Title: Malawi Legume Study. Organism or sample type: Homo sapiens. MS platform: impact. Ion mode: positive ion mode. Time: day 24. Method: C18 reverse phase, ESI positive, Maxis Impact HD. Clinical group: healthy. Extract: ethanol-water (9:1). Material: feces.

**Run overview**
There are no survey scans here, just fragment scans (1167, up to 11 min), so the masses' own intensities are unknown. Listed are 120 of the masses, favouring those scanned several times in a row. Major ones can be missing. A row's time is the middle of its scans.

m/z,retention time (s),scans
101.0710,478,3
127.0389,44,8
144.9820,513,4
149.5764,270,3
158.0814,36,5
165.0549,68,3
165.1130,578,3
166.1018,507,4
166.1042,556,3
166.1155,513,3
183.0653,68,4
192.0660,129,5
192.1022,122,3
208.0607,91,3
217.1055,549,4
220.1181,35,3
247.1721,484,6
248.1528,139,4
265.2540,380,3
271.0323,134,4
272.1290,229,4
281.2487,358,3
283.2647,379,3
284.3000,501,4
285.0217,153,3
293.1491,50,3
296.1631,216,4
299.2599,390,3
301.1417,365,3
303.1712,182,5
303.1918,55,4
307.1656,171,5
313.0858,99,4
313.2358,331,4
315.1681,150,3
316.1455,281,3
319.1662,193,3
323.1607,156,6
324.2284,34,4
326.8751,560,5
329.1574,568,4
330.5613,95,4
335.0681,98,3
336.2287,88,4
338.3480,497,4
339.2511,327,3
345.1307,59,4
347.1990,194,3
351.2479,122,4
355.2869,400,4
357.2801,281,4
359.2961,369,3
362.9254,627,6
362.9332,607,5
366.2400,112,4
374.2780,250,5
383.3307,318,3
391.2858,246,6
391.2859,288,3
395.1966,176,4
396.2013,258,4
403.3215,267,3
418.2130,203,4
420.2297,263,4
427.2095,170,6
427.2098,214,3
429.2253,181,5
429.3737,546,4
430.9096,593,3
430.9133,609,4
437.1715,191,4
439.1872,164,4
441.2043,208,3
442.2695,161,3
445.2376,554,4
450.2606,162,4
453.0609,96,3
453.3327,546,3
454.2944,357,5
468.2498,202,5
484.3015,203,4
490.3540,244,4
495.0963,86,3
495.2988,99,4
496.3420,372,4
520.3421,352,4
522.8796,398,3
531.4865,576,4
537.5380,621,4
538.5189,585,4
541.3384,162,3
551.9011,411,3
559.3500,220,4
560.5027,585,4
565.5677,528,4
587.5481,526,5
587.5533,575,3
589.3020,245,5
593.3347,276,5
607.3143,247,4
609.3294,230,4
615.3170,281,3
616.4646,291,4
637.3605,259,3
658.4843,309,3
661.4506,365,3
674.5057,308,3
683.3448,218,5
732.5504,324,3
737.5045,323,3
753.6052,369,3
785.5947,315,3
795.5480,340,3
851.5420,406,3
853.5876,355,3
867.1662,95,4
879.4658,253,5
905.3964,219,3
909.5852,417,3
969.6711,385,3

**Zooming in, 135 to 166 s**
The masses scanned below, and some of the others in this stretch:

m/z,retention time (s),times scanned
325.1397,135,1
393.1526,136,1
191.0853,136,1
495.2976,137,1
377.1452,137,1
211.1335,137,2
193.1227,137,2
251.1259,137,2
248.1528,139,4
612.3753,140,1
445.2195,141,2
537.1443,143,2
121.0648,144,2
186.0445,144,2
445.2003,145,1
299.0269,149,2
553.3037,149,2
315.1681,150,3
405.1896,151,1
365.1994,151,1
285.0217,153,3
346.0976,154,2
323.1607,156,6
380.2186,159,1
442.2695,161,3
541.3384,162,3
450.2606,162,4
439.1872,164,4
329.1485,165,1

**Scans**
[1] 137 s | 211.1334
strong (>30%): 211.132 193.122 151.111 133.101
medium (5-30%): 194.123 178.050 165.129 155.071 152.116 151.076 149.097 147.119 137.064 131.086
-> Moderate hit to Jasmonic acid, C1(=O)CCC(CC(=O)O)C1CC=CCC; C12H18O3 as [M+H]+. The formula is firmer than the structure. Compound class: Lipids and lipid-like molecules / Fatty Acyls.
Annotated peaks: 131.086 C10H11+; 133.101 C10H13+ (loss of C2H6O3); 149.097 C10H13O+ (loss of C2H6O2); 151.076 C9H11O2+ (loss of C3H8O); 151.111 C10H15O+ (loss of C2H4O2); 155.071 C8H11O3+ (loss of C4H8); 165.129 C11H17O+ (loss of CH2O2); 193.122 C12H17O2+ (loss of H2O); 211.132 precursor

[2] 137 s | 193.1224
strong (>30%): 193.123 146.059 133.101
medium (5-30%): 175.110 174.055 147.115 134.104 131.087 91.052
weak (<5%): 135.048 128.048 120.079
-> Appears at about the same time as scan 1, and together they fit one molecule, C12H18O3, as [M+H]+ there and [M+H-H2O]+ here. The ion is then C12H17O2+.
Annotated peaks: 133.101 C10H13+ (loss of C2H4O2); 193.123 precursor
Candidates for C12H16O2 [M+H]+, with the chance of each: 11% 8-tricyclo[5.2.1.02,6]dec-4-enyl acetate, CC(=O)OC1CC2CC1C1C=CCC21; 5% 3a,4,5,5a,6,7,8,9b-octahydro-3H-benzo[g][1]benzofuran-2-one, O=C1CC2CCC3CCCC=C3C2O1; 84% other

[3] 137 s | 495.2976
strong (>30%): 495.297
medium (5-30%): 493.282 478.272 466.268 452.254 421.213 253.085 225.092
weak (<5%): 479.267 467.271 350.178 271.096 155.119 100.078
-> Likely formula C28H38N4O4 ([M+H]+, ion C28H39N4O4+). (p = 0.95). Likely class: Macrolactams.
Annotated peaks: 155.119 C8H15N2O+; 225.092 C15H13O2+; 271.096 C16H15O4+; 421.213 C25H29N2O4+ (loss of C3H10N2); 452.254 C26H34N3O4+ (loss of C2H5N); 466.268 C27H36N3O4+ (loss of CH3N); 478.272 C28H36N3O4+ (loss of NH3); 479.267 C27H35N4O4+ (loss of CH4); 495.297 precursor
Candidates for C28H38N4O4 [M+H]+, with the chance of each: 9% O=C1CC(c2ccc(O)cc2)NCCCNCCCCN(C(=O)C=Cc2ccc(O)cc2)CCCN1; 9% O=C1CC2NCCCNCCCCN(CCCN1)C(=O)CCc1ccc(O)c(c1)Oc1ccc2cc1 (in silico); 82% other

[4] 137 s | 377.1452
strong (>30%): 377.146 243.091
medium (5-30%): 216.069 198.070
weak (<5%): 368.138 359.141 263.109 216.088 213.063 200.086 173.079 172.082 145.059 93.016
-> Tentatively Riboflavin, Cc1cc2nc3c(=O)[nH]c(=O)nc-3n(CC(O)C(O)C(O)CO)c2cc1C (C17H20N4O6, [M+H]+). (p = 0.62). Likely class: Pteridines and derivatives.
Annotated peaks: 200.086 C4H14N3O6+ (loss of C13H7N); 216.088 C9H14NO5+ (loss of C8H7N3O); 377.146 precursor
Candidates for C17H20N4O6 [M+H]+, with the chance of each: 62% Riboflavin, Cc1cc2nc3c(=O)[nH]c(=O)nc-3n(CC(O)C(O)C(O)CO)c2cc1C; 9% Cc1cc2nc(-c3nnco3)c(=O)n(CC(O)C(O)C(O)CO)c2cc1C; 8% Cc1cc2nc3[nH]c(=O)n(CC(O)C(O)C(O)CO)c(=O)c3nc2cc1C; 21% other

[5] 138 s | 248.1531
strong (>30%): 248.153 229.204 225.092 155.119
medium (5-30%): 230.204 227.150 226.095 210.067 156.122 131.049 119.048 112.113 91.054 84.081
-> By mass alone: 155.119 C8H15N2O+, 112.113 C7H14N+, 84.081 C5H10N+.

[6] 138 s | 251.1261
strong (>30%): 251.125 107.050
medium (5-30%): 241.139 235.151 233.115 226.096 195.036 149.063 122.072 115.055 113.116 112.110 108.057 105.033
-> Best ion formula, uncertain: C12H20NaO4+. A better scan would help confirm this. (p = 0.70).
Annotated peaks: 105.033 C7H5O+; 107.050 C7H7O+; 115.055 C9H7+; 233.115 C12H18NaO3+ (loss of H2O); 251.125 precursor

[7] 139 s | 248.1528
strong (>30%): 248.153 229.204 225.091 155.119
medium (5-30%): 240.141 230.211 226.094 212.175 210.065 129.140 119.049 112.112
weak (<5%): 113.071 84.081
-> By mass alone: 155.119 C8H15N2O+, 112.112 C7H14N+.

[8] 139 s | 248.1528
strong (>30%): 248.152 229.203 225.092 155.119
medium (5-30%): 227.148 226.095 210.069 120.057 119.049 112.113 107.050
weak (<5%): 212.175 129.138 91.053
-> By mass alone: 112.113 C7H14N+.

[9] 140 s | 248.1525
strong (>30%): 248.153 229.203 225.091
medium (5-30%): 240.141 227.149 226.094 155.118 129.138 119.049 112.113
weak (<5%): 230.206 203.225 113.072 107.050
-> By mass alone: 129.138 C7H17N2+, 112.113 C7H14N+.

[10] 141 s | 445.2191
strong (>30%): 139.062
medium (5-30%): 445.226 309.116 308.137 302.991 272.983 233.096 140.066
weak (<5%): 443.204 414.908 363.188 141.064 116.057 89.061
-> Not annotated.

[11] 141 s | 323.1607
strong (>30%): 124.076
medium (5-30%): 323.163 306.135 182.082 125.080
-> Best ion formula, uncertain: C16H23N2O5+. (p = 0.81).
Annotated peaks: 124.076 C7H10NO+ (loss of C9H13NO4); 182.082 C9H12NO3+ (loss of C7H11NO2); 306.135 C16H20NO5+ (loss of NH3); 323.163 precursor

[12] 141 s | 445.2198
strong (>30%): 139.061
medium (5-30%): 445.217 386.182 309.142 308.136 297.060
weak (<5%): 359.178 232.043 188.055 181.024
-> No confident match or formula.

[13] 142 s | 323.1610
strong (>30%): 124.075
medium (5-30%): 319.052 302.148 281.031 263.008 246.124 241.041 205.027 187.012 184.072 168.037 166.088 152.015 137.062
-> Best ion formula, uncertain: C16H23N2O5+. A better scan would help confirm this. (p = 0.79).
Annotated peaks: 124.075 C7H10NO+ (loss of C9H13NO4); 166.088 C9H12NO2+ (loss of C7H11NO3)

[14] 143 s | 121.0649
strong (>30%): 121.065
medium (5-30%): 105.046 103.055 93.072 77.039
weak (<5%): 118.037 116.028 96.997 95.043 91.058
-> Best ion formula, uncertain: C8H9O+. A better scan would help confirm this.

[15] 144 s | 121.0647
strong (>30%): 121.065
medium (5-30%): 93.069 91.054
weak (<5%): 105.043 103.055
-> Best ion formula, uncertain: C8H9O+. A better scan would help confirm this.

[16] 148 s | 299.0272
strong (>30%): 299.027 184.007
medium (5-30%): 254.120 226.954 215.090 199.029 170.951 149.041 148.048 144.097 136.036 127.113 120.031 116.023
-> Likely formula C10H10N4O3S2 ([M+H]+, ion C10H11N4O3S2+). (p = 0.80). Likely class: Benzene and substituted derivatives.
Annotated peaks: 184.007 C7H6NO3S+ (loss of C3H5N3S); 199.029 C6H7N4O2S+ (loss of C4H4OS); 299.027 precursor
Candidates for C10H10N4O3S2 [M+H]+, with the chance of each: 11% Cc1nnc(NS(=O)(=O)c2ccc(NC=O)cc2)s1 (in silico); 4% 4-[(5-methyl-1,3,4-thiadiazol-2-yl)sulfamoyl]benzamide, Cc1nnc(NS(=O)(=O)c2ccc(C(N)=O)cc2)s1; 85% other

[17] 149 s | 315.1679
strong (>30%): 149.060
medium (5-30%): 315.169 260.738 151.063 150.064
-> Likely formula C18H22N2O3 ([M+H]+, ion C18H23N2O3+). A better scan would help confirm this. (p = 0.74).
Annotated peaks: 149.060 C9H9O2+ (loss of C9H14N2O); 315.169 precursor

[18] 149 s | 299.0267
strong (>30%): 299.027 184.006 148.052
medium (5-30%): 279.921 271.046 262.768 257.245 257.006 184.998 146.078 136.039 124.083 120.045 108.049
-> Likely formula C10H10N4O3S2 ([M+H]+, ion C10H11N4O3S2+). A better scan would help confirm this. (p = 0.85).
Annotated peaks: 120.045 C7H6NO+ (loss of C3H5N3O2S2); 136.039 C7H6NO2+ (loss of C3H5N3OS2); 184.006 C7H6NO3S+ (loss of C3H5N3S); 257.006 C9H9N2O3S2+ (loss of CH2N2); 299.027 precursor
Candidates for C10H10N4O3S2 [M+H]+, with the chance of each: 12% Cc1nnc(NS(=O)(=O)c2ccc(NC=O)cc2)s1 (in silico); 4% 4-[(5-methyl-1,3,4-thiadiazol-2-yl)sulfamoyl]benzamide, Cc1nnc(NS(=O)(=O)c2ccc(C(N)=O)cc2)s1; 84% other

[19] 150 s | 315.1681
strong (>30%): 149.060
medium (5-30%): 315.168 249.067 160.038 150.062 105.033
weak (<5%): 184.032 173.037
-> Likely formula C18H22N2O3 ([M+H]+, ion C18H23N2O3+). A better scan would help confirm this. (p = 0.76).
Annotated peaks: 105.033 C7H5O+; 149.060 C9H9O2+ (loss of C9H14N2O); 315.168 precursor

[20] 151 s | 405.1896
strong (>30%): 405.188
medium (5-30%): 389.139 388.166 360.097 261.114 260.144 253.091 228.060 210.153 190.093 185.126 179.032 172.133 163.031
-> Ion formula C20H30NaO7+; adduct and structure open. This ion alone may not settle the call.

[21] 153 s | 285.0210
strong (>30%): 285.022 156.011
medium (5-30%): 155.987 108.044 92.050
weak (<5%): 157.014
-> Sulfachloropyridazine, C10H9ClN4O2S, [M+H]+, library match (level 2). SMILES c1cc(Cl)nnc1NS(=O)(=O)c1ccc(N)cc1 Alternative with the same formula: Sulfaclozine (Nc1ccc(S(=O)(=O)Nc2cncc(Cl)n2)cc1). (Benzenoids / Benzene and substituted derivatives).
Annotated peaks: 92.050 C6H6N+ (loss of C4H4ClN3O2S); 108.044 C6H6NO+ (loss of C4H4ClN3OS); 156.011 C6H6NO2S+ (loss of C4H4ClN3); 285.022 precursor

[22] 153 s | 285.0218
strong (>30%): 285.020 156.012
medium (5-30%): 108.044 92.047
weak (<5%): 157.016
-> Tentatively Sulfachloropyridazine, Nc1ccc(S(=O)(=O)Nc2ccc(Cl)nn2)cc1 (C10H9ClN4O2S, [M+H]+). (p = 0.52). Likely class: Benzene and substituted derivatives. A better scan would help confirm this.
Annotated peaks: 108.044 C6H6NO+ (loss of C4H4ClN3OS); 156.012 C6H6NO2S+ (loss of C4H4ClN3); 285.020 precursor
Candidates for C10H9ClN4O2S [M+H]+, with the chance of each: 52% Sulfachloropyridazine, Nc1ccc(S(=O)(=O)Nc2ccc(Cl)nn2)cc1; 26% Sulfaclozine, Nc1ccc(S(=O)(=O)Nc2cncc(Cl)n2)cc1; 22% other

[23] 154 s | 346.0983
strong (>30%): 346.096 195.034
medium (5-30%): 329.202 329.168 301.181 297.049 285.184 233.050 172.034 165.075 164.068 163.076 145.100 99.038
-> No confident match or formula.

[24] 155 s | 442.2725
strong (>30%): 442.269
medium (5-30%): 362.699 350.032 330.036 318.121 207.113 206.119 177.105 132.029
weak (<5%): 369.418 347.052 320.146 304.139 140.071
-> Best ion formula, uncertain: C25H36N3O4+. A better scan would help confirm this.

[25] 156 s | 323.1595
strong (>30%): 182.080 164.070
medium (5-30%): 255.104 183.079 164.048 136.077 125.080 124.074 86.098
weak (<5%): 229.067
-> Best ion formula, uncertain: C16H23N2O5+. (p = 0.51).
Annotated peaks: 86.098 C5H12N+; 136.077 C8H10NO+ (loss of C8H13NO4); 164.070 C9H10NO2+ (loss of C7H13NO3); 182.080 C9H12NO3+ (loss of C7H11NO2)

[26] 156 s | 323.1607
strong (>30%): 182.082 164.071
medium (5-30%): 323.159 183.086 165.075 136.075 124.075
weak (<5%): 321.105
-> Best ion formula, uncertain: C16H23N2O5+. (p = 0.51).
Annotated peaks: 124.075 C7H10NO+ (loss of C9H13NO4); 136.075 C8H10NO+ (loss of C8H13NO4); 164.071 C9H10NO2+ (loss of C7H13NO3); 182.082 C9H12NO3+ (loss of C7H11NO2); 323.159 precursor

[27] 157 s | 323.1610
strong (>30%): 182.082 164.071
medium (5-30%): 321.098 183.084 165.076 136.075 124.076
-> Best ion formula, uncertain: C16H23N2O5+. (p = 0.51).
Annotated peaks: 124.076 C7H10NO+ (loss of C9H13NO4); 136.075 C8H10NO+ (loss of C8H13NO4); 164.071 C9H10NO2+ (loss of C7H13NO3); 182.082 C9H12NO3+ (loss of C7H11NO2)

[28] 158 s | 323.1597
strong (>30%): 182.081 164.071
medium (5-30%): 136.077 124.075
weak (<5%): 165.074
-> Best ion formula, uncertain: C16H23N2O5+. (p = 0.51).
Annotated peaks: 124.075 C7H10NO+ (loss of C9H13NO4); 164.071 C9H10NO2+ (loss of C7H13NO3); 182.081 C9H12NO3+ (loss of C7H11NO2)

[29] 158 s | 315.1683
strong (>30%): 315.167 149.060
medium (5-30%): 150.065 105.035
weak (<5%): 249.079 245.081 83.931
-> Likely formula C16H24N2O3 ([M+Na]+, ion C16H24N2NaO3+). A better scan would help confirm this. (p = 0.78).
Annotated peaks: 105.035 C7H5O+; 149.060 C9H9O2+ (loss of C7H15N2NaO); 315.167 precursor

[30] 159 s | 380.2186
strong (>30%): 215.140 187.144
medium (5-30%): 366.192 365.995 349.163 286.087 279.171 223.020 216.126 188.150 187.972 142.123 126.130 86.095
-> Likely formula C19H29N3O5 ([M+H]+, ion C19H30N3O5+). (p = 0.79).
Annotated peaks: 142.123 C8H16NO+; 187.144 C9H19N2O2+ (loss of C10H11NO3); 215.140 C10H19N2O3+ (loss of C9H11NO2); 279.171 C15H23N2O3+ (loss of C4H7NO2)
Candidates for C19H29N3O5 [M+H]+, with the chance of each: 22% Thr-Ile-Phe, CCC(C)C(NC(=O)C(N)C(C)O)C(=O)NC(Cc1ccccc1)C(=O)O; 10% Thr-Leu-Phe, CC(C)CC(NC(=O)C(N)C(C)O)C(=O)NC(Cc1ccccc1)C(=O)O; 3% CNC(CO)C(=O)NC(CC(C)C)C(=O)NC(Cc1ccccc1)C(=O)O (in silico); 65% other

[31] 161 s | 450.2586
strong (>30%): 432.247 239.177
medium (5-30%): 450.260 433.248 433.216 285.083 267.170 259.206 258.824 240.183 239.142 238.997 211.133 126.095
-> Precursor loses H2O to 432.247. Candidate ion formulas, none certain: C23H36N3O6+ 0.25; C21H37N3NaO6+ 0.18.

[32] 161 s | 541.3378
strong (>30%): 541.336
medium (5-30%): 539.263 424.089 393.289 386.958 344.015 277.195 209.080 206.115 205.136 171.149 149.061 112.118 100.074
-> Best ion formula, uncertain: C30H45N4O5+. A better scan would help confirm this.

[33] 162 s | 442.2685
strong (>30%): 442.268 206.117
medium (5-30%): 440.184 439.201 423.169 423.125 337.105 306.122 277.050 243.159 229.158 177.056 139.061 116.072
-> Best ion formula, uncertain: C25H36N3O4+. A better scan would help confirm this.

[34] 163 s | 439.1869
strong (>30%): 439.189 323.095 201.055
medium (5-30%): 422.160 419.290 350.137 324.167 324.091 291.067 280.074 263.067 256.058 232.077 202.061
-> Best ion formula, uncertain: C24H27N2O6+. A better scan would help confirm this. (p = 0.74).
Annotated peaks: 201.055 C12H9O3+; 232.077 C16H10NO+; 263.067 C12H11N2O5+ (loss of C12H16O); 291.067 C18H11O4+ (loss of C6H16N2O2); 350.137 C21H20NO4+ (loss of C3H7NO2); 422.160 C24H24NO6+ (loss of NH3); 439.189 precursor

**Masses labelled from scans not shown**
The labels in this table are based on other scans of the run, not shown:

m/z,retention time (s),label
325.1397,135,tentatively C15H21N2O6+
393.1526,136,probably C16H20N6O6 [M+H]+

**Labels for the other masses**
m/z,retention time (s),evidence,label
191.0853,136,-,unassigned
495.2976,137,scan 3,probably C28H38N4O4 [M+H]+
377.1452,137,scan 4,"tentatively Riboflavin, C17H20N4O6 [M+H]+"
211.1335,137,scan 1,"tentatively Jasmonic acid or an isomer, C12H18O3 [M+H]+"
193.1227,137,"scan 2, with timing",probably [M+H-H2O]+ of the molecule that gives 211.1335 (tentatively Jasmonic acid or an isomer)
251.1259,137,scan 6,tentatively C12H20NaO4+
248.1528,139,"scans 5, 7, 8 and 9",unassigned
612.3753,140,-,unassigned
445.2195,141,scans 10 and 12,unassigned
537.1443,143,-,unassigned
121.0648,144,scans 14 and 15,tentatively C8H9O+
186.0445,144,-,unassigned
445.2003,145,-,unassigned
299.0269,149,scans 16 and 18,probably C10H10N4O3S2 [M+H]+
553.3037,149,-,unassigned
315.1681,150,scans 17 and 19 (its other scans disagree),probably C18H22N2O3 [M+H]+
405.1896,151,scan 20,probably C20H30NaO7+
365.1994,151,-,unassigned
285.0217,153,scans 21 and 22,"putatively Sulfachloropyridazine or an isomer, C10H9ClN4O2S [M+H]+, often an added standard"
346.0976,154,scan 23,unassigned
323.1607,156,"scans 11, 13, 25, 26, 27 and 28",tentatively C16H23N2O5+
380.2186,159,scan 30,probably C19H29N3O5 [M+H]+
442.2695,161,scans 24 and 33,tentatively C25H36N3O4+
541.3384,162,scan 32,tentatively C30H45N4O5+
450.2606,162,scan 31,unassigned
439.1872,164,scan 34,tentatively C24H27N2O6+
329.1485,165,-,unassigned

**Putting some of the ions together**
- At 137 s, 2 masses probably come from one molecule, tentatively Jasmonic acid or an isomer (C12H18O3): 211.1335 [M+H]+ and 193.1227 [M+H-H2O]+.